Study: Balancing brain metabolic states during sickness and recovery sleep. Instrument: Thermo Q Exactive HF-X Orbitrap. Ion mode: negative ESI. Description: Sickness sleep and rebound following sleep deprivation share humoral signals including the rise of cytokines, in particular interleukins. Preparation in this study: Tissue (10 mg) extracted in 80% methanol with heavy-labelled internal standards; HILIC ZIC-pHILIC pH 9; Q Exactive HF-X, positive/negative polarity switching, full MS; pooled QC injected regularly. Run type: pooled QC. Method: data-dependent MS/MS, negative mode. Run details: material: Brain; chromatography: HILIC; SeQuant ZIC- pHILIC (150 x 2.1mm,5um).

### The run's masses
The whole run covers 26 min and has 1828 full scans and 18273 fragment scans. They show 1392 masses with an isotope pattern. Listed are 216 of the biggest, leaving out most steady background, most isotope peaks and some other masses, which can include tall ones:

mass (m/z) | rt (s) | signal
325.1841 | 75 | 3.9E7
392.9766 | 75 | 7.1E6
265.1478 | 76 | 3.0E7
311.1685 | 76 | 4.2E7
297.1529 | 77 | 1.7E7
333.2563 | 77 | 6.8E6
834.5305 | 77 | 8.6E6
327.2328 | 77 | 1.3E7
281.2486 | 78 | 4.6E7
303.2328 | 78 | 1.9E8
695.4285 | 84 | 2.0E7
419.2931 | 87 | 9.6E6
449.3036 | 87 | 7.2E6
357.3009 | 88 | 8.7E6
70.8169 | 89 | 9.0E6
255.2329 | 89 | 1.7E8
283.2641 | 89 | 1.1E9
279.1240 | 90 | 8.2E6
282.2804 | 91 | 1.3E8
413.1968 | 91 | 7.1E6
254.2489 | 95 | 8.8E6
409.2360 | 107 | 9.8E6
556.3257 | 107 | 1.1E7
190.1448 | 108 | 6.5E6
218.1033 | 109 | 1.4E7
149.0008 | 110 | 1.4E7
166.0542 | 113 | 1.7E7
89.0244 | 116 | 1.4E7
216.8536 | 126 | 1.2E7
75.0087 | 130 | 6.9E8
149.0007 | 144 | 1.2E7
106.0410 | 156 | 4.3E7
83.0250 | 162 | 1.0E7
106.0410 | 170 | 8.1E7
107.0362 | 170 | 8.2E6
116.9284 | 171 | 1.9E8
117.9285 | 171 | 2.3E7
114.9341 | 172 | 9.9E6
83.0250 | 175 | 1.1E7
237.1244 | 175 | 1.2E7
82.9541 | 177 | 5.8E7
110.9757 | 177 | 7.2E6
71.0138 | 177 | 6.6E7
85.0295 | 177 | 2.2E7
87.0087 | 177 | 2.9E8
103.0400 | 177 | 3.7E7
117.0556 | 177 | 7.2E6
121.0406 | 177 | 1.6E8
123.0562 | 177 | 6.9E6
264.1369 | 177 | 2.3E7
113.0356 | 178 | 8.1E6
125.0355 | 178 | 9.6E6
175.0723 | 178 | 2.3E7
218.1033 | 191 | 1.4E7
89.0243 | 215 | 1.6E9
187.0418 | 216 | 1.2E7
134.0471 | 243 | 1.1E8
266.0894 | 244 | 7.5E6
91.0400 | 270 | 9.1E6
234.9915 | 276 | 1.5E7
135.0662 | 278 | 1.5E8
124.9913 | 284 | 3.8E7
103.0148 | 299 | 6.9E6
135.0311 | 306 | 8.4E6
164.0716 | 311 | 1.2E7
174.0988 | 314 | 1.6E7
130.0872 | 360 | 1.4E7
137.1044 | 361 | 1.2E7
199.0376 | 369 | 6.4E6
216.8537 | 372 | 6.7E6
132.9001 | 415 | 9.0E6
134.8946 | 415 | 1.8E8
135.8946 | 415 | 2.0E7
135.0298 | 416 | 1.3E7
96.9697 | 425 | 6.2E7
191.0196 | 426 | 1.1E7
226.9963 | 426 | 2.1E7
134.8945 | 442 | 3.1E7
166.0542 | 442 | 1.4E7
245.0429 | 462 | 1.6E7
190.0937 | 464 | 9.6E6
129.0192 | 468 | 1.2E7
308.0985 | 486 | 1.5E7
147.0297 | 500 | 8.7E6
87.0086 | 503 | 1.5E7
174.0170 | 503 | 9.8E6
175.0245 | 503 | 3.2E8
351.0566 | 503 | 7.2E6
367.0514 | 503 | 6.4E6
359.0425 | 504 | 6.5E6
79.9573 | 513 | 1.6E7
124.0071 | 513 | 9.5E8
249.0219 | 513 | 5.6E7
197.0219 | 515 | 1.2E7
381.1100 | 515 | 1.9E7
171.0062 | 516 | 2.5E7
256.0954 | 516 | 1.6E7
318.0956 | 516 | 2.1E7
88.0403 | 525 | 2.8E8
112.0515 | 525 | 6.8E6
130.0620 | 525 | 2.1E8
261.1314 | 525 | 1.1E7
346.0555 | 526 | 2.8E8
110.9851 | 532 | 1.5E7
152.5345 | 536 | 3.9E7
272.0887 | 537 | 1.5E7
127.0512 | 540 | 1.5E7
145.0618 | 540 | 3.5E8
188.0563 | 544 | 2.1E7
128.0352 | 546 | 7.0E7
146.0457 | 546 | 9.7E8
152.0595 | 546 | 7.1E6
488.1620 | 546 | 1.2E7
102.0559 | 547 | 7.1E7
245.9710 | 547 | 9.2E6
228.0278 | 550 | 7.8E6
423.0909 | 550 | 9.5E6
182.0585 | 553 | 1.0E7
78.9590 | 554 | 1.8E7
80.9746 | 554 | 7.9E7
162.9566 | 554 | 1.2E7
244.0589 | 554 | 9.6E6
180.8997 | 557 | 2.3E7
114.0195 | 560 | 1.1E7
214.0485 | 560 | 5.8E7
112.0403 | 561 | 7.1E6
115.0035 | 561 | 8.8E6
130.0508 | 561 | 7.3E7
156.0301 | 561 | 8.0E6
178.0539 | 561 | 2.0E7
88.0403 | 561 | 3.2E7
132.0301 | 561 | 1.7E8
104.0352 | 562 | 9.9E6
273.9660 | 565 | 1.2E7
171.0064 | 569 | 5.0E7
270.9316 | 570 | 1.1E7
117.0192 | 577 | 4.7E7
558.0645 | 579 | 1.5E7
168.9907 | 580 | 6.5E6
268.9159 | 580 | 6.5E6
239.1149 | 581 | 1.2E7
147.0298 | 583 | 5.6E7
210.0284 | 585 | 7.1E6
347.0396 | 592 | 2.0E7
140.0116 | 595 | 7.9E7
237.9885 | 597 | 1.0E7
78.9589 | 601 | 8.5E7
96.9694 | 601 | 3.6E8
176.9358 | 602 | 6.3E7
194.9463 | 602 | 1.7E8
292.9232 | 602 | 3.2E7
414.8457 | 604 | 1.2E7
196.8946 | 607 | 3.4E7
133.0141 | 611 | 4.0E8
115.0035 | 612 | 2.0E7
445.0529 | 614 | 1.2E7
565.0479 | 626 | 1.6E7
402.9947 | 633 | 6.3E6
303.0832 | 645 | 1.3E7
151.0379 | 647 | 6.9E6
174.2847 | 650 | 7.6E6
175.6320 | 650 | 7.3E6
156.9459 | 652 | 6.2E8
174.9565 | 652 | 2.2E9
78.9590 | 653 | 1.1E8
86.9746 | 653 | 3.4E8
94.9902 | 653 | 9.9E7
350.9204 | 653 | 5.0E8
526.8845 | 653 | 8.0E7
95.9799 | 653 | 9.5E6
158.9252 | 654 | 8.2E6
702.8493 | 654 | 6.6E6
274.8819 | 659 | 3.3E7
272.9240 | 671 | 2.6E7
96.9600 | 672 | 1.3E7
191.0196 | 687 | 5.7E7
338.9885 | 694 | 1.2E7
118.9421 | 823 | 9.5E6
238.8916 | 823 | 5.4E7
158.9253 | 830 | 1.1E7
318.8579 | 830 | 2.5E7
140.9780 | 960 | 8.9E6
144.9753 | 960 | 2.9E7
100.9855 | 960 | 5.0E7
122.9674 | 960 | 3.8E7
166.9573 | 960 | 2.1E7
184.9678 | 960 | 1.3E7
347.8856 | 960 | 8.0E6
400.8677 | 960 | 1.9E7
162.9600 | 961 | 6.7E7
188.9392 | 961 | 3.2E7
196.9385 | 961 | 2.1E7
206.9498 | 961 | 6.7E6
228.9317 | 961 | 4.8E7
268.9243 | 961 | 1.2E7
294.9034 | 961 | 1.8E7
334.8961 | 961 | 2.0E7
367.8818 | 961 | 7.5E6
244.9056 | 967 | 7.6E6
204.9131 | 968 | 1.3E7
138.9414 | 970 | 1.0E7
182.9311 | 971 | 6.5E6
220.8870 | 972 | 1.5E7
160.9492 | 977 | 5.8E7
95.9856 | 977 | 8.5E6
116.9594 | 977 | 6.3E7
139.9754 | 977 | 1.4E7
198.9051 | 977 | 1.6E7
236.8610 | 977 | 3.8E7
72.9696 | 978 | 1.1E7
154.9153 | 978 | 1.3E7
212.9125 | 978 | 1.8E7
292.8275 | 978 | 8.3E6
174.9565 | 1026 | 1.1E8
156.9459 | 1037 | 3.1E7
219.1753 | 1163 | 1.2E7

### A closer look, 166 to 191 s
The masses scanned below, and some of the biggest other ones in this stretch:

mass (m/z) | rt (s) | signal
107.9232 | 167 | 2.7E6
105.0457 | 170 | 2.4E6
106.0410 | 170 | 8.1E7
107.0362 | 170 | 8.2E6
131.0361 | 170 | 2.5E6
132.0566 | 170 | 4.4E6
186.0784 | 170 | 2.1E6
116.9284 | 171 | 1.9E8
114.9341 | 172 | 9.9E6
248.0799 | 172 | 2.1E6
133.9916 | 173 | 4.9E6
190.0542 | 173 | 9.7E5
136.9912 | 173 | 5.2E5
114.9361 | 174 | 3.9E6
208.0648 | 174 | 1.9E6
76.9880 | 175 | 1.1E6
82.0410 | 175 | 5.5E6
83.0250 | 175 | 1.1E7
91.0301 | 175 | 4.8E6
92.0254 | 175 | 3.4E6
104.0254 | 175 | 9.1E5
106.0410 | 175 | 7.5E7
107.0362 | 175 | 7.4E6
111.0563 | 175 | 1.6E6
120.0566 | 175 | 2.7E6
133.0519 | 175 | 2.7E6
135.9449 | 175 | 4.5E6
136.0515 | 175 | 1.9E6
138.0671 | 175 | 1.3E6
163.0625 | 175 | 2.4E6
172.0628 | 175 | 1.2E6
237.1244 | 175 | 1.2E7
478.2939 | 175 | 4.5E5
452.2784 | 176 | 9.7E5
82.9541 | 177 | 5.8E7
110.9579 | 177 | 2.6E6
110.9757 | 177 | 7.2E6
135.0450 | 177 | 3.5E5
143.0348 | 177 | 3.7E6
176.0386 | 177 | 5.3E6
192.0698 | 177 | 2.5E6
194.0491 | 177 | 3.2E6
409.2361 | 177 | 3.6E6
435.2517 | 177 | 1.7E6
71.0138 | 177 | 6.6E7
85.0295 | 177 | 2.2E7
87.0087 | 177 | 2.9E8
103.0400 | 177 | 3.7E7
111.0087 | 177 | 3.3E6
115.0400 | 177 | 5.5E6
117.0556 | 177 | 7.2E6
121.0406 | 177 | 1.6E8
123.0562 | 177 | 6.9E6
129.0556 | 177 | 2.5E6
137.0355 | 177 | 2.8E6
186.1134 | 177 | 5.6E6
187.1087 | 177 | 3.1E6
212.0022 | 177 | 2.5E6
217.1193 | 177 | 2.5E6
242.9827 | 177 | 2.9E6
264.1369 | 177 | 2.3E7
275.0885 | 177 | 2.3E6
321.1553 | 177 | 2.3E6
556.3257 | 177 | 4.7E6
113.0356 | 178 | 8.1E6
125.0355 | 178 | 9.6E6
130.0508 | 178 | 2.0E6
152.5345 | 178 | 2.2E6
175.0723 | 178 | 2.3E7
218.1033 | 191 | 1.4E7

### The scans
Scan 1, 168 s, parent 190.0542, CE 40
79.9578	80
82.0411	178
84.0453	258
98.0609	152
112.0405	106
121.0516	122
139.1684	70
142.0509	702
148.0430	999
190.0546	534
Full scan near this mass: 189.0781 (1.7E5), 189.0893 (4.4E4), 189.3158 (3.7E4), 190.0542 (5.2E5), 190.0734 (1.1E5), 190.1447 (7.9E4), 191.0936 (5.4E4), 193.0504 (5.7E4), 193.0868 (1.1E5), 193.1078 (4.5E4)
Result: Putatively N-acetyl-dl-methionine (C7H13NO3S, [M-H]-): CSCCC(NC(C)=O)C(=O)O.
Peak assignments:
  84.0453 C4H6NO-
  98.0609 C5H8NO-
  112.0405 C5H6NO2-
  142.0509 C6H8NO3-
  148.0430 C5H10NO2S-
  190.0546 precursor

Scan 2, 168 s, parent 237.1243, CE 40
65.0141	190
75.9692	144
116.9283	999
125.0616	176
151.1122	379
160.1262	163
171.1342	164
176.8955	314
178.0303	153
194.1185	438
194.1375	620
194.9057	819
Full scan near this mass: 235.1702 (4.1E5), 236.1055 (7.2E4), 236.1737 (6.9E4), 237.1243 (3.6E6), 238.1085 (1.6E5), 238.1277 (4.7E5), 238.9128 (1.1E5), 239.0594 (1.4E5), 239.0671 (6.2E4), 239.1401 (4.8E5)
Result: Likely formula C12H18N2O3 ([M-H]-, ion C12H17N2O3-). Much of the strong signal is not assigned to this ion.

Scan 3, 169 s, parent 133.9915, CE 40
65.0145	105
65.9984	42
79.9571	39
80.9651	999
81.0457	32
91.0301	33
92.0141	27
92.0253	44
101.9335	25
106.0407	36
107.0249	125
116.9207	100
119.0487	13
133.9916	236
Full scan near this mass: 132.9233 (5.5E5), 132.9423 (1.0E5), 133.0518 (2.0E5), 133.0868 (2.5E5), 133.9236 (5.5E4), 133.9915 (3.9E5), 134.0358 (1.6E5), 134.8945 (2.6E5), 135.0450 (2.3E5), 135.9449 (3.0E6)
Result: Tentatively 2-cyanoethanesulfonic acid, N#CCCS(=O)(=O)O (C3H5NO3S, [M-H]-). The call may need more than this one scan. (p = 0.53).
Structure candidates for C3H5NO3S [M-H]-, most likely first:
  0.53 2-cyanoethanesulfonic acid, N#CCCS(=O)(=O)O
  0.47 other
Peak assignments:
  65.9984 C3NO-
  80.9651 HO3S-
  133.9916 precursor

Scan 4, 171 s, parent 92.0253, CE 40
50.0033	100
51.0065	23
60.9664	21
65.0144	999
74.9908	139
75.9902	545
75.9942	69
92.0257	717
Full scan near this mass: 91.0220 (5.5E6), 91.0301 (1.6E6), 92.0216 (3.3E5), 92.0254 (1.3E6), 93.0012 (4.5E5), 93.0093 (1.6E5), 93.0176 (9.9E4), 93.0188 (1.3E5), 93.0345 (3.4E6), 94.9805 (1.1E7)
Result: Tentative composition C4H2N3-. Possibly formed in the source. (p = 0.75).
Peak assignments:
  50.0033 C3N-
  65.0144 C3HN2-
  92.0257 precursor

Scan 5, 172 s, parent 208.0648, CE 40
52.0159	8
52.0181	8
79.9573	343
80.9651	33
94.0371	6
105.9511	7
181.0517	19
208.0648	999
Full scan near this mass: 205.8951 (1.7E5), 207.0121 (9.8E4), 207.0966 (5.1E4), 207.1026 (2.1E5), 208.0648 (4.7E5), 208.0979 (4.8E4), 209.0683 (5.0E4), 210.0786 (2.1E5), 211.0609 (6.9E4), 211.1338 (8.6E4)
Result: Tentatively 3[N-Morpholino]propane sulfonic acid, O=S(=O)(O)CCCN1CCOCC1 (C7H15NO4S, [M-H]-). (p = 0.61).
Structure candidates for C7H15NO4S [M-H]-, most likely first:
  0.61 3[N-Morpholino]propane sulfonic acid, O=S(=O)(O)CCCN1CCOCC1
  0.39 other
Peak assignments:
  80.9651 HO3S-
  208.0648 precursor

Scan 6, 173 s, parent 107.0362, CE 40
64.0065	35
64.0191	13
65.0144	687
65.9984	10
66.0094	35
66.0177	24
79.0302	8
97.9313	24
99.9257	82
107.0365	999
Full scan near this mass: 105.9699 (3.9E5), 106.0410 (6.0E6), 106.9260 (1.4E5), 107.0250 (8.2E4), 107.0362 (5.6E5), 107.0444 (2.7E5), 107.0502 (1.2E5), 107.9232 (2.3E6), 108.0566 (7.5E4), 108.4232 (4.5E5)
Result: Candidate ion formulas, none certain: C4H3N4-, score 0.98. If right, neutral C4H4N4, [M-H]-. The spectrum may be mixed.

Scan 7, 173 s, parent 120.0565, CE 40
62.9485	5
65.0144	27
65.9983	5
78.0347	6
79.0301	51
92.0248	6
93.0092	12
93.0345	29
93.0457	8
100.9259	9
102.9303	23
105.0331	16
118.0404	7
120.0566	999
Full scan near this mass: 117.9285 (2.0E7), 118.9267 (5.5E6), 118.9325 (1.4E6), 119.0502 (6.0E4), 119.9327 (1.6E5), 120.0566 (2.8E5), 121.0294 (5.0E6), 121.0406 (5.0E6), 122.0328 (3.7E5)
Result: Likely formula C6H7N3 ([M-H]-, ion C6H6N3-). (p = 0.85).
Peak assignments:
  65.0144 C3HN2-
  78.0347 C5H4N-
  79.0301 C4H3N2-
  92.0248 C4H2N3-
  93.0457 C5H5N2-
  105.0331 C5H3N3-•
  120.0566 precursor

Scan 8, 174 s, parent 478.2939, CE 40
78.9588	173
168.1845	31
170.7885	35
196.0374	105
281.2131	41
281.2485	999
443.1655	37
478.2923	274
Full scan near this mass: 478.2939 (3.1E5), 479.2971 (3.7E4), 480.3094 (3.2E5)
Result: [M-H]- of LPE 18:1, C23H46NO7P (rule-based lipid annotation).
Peak assignments:
  78.9588 O3P-
  196.0374 C5H11NO5P-
  281.2485 C18H33O2-
  478.2923 precursor

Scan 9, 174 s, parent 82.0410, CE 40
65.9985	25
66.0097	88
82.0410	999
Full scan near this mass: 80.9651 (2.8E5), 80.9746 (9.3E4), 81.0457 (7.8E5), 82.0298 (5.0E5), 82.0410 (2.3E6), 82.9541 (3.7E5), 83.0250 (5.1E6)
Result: Likely formula C3H5N3 ([M-H]-, ion C3H4N3-). (p = 0.92)

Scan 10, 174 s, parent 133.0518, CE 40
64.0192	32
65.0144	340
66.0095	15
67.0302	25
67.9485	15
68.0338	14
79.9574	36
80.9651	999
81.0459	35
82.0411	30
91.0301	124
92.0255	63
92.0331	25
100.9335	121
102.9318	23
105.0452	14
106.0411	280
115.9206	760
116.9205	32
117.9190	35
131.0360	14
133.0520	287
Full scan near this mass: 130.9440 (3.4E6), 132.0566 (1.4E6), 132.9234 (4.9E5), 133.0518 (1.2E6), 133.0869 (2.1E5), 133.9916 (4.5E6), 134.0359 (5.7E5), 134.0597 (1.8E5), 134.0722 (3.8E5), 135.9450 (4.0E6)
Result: The ion is C6H5N4-. Much of the strong signal is not assigned to this ion.

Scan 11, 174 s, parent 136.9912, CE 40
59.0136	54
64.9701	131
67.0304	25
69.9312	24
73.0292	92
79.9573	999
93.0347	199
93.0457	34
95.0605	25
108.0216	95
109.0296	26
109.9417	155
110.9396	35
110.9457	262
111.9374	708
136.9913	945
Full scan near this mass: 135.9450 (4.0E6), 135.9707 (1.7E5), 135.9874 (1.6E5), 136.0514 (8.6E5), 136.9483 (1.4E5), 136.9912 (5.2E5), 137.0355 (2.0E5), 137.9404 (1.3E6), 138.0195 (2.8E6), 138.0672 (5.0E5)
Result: Tentative composition C3H5O4S-. The call may need more than this one scan. The spectrum may be mixed.

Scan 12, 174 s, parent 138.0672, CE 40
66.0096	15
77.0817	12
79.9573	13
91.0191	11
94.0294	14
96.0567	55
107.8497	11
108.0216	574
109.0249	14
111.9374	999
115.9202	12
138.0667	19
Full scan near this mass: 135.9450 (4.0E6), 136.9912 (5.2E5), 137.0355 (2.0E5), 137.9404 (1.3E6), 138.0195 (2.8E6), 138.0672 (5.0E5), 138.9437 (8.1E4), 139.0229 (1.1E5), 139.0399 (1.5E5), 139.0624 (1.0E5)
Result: Tentative composition C6H8N3O-. This ion alone may not settle the call. The spectrum may be mixed.

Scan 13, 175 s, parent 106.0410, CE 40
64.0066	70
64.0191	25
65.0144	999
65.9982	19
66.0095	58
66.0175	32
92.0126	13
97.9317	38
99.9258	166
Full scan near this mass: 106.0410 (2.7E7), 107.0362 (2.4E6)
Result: The ion is C5H4N3-. (p = 1.00).
Peak assignments:
  65.0144 C3HN2-

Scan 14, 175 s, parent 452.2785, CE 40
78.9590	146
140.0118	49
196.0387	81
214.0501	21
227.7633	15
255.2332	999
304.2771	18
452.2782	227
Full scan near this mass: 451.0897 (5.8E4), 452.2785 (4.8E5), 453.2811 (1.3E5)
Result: lysophosphatidylethanolamine; LPE 16:0; C21H44NO7P; [M-H]-. The spectrum gives chain length, not branching or attachment site.
Peak assignments:
  78.9590 O3P-
  140.0118 C2H7NO4P-
  196.0387 C5H11NO5P-
  255.2332 C16H31O2-
  452.2782 precursor

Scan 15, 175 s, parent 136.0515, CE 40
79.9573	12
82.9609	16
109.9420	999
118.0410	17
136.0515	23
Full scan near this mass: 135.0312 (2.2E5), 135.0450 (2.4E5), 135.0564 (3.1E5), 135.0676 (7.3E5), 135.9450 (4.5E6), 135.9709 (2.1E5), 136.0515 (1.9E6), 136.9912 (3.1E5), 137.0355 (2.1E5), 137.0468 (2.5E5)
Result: Tentative composition C6H6N3O-. A better scan would help confirm this. Much of the strong signal is not assigned to this ion. The spectrum may be mixed.

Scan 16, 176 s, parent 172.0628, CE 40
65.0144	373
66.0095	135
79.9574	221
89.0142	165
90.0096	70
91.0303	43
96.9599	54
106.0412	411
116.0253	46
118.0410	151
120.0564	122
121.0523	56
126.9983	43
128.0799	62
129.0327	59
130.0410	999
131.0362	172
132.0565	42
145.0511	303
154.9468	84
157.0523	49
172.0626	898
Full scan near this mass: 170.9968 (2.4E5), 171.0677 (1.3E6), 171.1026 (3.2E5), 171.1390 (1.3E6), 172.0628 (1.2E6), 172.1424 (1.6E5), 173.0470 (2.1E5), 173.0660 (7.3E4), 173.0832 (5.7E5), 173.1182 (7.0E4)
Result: Likely formula C8H7N5 ([M-H]-, ion C8H6N5-). (p = 0.93).
Structure candidates for C8H7N5 [M-H]-, most likely first:
  0.18 2,6-diamino-4-methylpyridine-3,5-dicarbonitrile, Cc1c(C#N)c(N)nc(N)c1C#N
  0.82 other
Peak assignments:
  65.0144 C3HN2-
  90.0096 C4N3-
  91.0303 C5H3N2-
  106.0412 C5H4N3-
  118.0410 C6H4N3-
  130.0410 C7H4N3-
  132.0565 C7H6N3-
  145.0511 C7H5N4-
  172.0626 precursor

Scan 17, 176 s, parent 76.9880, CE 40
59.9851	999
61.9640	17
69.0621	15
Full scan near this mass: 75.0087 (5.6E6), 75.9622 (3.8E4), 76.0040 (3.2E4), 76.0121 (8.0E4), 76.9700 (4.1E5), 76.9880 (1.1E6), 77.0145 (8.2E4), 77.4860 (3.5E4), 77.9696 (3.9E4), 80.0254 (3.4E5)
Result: Tentative composition CHO4-. (p = 0.88).
Structure candidates for CH2O4 [M-H]-, most likely first:
  0.10 hydroperoxy formate, O=COOO
  0.90 other

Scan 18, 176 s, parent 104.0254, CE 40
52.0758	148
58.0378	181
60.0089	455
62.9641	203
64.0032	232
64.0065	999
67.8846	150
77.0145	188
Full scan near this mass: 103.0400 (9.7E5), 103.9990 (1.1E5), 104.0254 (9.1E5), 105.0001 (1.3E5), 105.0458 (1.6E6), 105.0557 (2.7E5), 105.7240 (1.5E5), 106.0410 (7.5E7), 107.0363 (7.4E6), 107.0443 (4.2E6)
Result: Tentative composition C5H2N3-.

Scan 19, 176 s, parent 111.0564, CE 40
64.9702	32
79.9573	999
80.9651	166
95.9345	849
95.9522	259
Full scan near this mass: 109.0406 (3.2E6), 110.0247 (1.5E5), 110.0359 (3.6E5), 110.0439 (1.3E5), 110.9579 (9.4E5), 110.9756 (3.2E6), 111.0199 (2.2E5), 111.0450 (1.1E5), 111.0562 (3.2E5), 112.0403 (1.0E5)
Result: The ion is C5H7N2O-. A better scan would help confirm this. The spectrum may be mixed.

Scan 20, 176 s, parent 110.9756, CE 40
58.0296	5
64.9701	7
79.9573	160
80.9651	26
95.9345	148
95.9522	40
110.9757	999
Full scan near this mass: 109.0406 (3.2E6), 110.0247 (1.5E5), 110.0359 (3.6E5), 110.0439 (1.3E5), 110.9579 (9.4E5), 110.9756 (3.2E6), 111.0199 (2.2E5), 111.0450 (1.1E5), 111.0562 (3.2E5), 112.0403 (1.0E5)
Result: Likely Methyl bisulfate, COS(=O)(=O)O (CH4O4S, [M-H]-). (p = 0.78). Class: Organic sulfuric acids and derivatives.
Structure candidates for CH4O4S [M-H]-, most likely first:
  0.78 Methyl bisulfate, COS(=O)(=O)O
  0.22 other
Peak assignments:
  64.9701 HO2S-
  80.9651 HO3S-
  110.9757 precursor

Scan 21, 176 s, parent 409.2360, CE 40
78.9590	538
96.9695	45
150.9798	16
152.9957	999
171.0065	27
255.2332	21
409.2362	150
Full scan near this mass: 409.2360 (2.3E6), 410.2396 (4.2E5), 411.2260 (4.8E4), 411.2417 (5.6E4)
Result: The ion is C19H38O7P-. (p = 1.00). Class: Glycerophospholipids.
Peak assignments:
  78.9590 O3P-
  96.9695 H2O4P-
  152.9957 C3H6O5P-
  409.2362 precursor

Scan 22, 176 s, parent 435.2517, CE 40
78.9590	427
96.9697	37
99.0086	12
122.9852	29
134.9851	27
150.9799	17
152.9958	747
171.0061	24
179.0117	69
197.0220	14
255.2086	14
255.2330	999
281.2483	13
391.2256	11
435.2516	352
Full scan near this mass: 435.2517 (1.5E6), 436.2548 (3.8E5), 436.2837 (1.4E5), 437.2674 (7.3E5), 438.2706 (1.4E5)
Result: The ion is C21H40O7P-. (p = 1.00).
Peak assignments:
  78.9590 O3P-
  152.9958 C3H6O5P-
  179.0117 C5H8O5P-
  255.2330 C16H31O2-
  435.2516 precursor

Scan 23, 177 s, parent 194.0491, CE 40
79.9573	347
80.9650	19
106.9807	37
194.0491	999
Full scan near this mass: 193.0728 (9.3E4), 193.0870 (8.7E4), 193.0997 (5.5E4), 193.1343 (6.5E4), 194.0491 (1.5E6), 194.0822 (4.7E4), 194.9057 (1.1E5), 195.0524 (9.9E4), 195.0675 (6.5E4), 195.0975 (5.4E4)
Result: Best structure, with high confidence: MES, O=S(=O)(O)CCN1CCOCC1 (C6H13NO4S, [M-H]-). (p = 0.91).
Structure candidates for C6H13NO4S [M-H]-, most likely first:
  0.91 MES, O=S(=O)(O)CCN1CCOCC1
  0.09 other
Peak assignments:
  80.9650 HO3S-
  106.9807 C2H3O3S-
  194.0491 precursor

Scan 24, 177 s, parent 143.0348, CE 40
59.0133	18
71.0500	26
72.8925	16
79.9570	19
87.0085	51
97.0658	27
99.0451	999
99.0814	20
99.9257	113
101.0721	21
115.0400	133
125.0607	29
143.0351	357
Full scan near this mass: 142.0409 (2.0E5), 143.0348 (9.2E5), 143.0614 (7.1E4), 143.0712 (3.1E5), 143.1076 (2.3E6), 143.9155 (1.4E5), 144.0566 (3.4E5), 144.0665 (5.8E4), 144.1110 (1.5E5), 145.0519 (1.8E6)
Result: The ion is C6H7O4-. (p = 1.00).
Peak assignments:
  87.0085 C3H3O3-
  99.0451 C5H7O2-
  115.0400 C5H7O3-
  143.0351 precursor

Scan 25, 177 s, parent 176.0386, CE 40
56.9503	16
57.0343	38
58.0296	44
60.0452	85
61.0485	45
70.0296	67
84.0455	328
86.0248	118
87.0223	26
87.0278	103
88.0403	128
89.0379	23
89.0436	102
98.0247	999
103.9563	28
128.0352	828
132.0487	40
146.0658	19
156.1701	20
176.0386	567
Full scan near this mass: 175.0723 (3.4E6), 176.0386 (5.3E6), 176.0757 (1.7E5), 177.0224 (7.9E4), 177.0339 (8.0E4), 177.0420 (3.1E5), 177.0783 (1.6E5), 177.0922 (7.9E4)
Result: Likely formula C6H11NO3S ([M-H]-, ion C6H10NO3S-). (p = 0.96). Class: Carboxylic acids and derivatives.
Structure candidates for C6H11NO3S [M-H]-, most likely first:
  0.36 N-formyl-l-methionine, CSCCC(NC=O)C(=O)O
  0.64 other
Peak assignments:
  58.0296 C2H4NO-
  60.0452 C2H6NO-
  70.0296 C3H4NO-
  84.0455 C4H6NO-
  86.0248 C3H4NO2-
  87.0278 C4H7S-
  88.0403 C3H6NO2-
  89.0436 C4H9S-
  98.0247 C4H4NO2-
  128.0352 C5H6NO3-
  176.0386 precursor

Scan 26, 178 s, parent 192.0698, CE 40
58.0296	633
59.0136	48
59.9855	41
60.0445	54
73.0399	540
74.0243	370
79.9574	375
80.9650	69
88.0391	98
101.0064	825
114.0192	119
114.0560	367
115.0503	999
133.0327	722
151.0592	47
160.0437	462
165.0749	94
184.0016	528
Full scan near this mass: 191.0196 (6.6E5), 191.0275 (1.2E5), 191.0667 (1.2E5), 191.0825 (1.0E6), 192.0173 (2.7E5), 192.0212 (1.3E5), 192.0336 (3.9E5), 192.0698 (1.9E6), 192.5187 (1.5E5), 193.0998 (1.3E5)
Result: Mass differences fit CH4O to 160.0437, C3H9NO2 to 101.0064.

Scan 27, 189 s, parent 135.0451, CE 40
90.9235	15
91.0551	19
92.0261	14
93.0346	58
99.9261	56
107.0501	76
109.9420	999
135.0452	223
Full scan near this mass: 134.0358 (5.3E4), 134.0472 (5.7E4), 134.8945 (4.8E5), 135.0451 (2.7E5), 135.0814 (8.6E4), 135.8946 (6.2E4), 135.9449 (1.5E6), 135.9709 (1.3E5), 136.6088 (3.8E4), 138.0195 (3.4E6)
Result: The ion is C8H7O2-. The spectrum may be mixed.

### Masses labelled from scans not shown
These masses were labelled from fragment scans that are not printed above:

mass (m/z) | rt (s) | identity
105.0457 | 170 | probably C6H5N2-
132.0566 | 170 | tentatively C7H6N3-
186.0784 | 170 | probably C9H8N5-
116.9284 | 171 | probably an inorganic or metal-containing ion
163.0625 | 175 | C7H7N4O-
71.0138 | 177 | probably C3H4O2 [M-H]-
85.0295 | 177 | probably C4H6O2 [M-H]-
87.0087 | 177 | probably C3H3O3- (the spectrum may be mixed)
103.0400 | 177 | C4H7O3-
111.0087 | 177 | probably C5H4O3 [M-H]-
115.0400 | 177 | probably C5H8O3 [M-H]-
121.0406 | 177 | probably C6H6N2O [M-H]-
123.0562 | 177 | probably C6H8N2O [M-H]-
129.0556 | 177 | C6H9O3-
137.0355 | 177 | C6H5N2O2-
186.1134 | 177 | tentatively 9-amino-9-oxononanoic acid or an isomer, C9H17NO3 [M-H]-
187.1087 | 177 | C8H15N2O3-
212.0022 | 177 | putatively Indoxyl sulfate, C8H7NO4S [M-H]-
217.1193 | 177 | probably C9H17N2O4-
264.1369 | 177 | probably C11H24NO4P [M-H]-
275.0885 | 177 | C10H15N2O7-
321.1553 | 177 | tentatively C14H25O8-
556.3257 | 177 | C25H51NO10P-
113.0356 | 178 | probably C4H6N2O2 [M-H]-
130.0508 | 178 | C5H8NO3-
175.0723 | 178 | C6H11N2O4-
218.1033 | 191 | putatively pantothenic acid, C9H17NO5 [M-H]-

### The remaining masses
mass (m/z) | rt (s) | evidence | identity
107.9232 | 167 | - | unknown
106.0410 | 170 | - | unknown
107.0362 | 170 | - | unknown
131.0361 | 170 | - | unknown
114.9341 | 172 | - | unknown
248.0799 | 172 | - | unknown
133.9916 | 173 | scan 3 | tentatively 2-cyanoethanesulfonic acid, C3H5NO3S [M-H]-
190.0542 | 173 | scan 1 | putatively N-acetyl-dl-methionine, C7H13NO3S [M-H]-
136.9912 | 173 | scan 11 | tentatively C3H5O4S- (the spectrum may be mixed)
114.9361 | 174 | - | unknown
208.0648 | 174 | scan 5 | tentatively 3[N-Morpholino]propane sulfonic acid, C7H15NO4S [M-H]-, usually a lab contaminant
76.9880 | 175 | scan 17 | tentatively CHO4-
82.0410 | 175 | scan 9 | probably C3H5N3 [M-H]-
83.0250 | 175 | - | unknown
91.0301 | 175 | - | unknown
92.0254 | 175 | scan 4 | tentatively C4H2N3-
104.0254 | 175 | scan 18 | tentatively C5H2N3-
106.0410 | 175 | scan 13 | C5H4N3-
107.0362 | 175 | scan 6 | unknown
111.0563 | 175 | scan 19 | probably C5H7N2O- (the spectrum may be mixed)
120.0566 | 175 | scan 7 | probably C6H7N3 [M-H]-
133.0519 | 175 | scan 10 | probably C6H5N4- (the spectrum may be mixed)
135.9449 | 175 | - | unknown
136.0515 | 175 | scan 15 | tentatively C6H6N3O- (the spectrum may be mixed)
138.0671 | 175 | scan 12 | tentatively C6H8N3O- (the spectrum may be mixed)
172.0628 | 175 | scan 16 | probably C8H7N5 [M-H]-
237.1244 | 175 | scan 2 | probably C12H18N2O3 [M-H]- (the spectrum may be mixed)
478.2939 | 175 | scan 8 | LPE 18:1, C23H46NO7P [M-H]-
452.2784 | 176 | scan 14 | LPE 16:0, C21H44NO7P [M-H]-
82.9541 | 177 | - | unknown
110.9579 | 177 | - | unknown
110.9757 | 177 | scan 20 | likely Methyl bisulfate, CH4O4S [M-H]-
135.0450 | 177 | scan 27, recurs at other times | probably C8H7O2- (the spectrum may be mixed) (perhaps background, or a peak's tail)
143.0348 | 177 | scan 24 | C6H7O4-
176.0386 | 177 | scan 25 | probably C6H11NO3S [M-H]-
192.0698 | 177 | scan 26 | unknown
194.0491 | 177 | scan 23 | MES, C6H13NO4S [M-H]-, usually a lab contaminant
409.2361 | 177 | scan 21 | C19H38O7P-
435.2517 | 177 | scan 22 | C21H40O7P-
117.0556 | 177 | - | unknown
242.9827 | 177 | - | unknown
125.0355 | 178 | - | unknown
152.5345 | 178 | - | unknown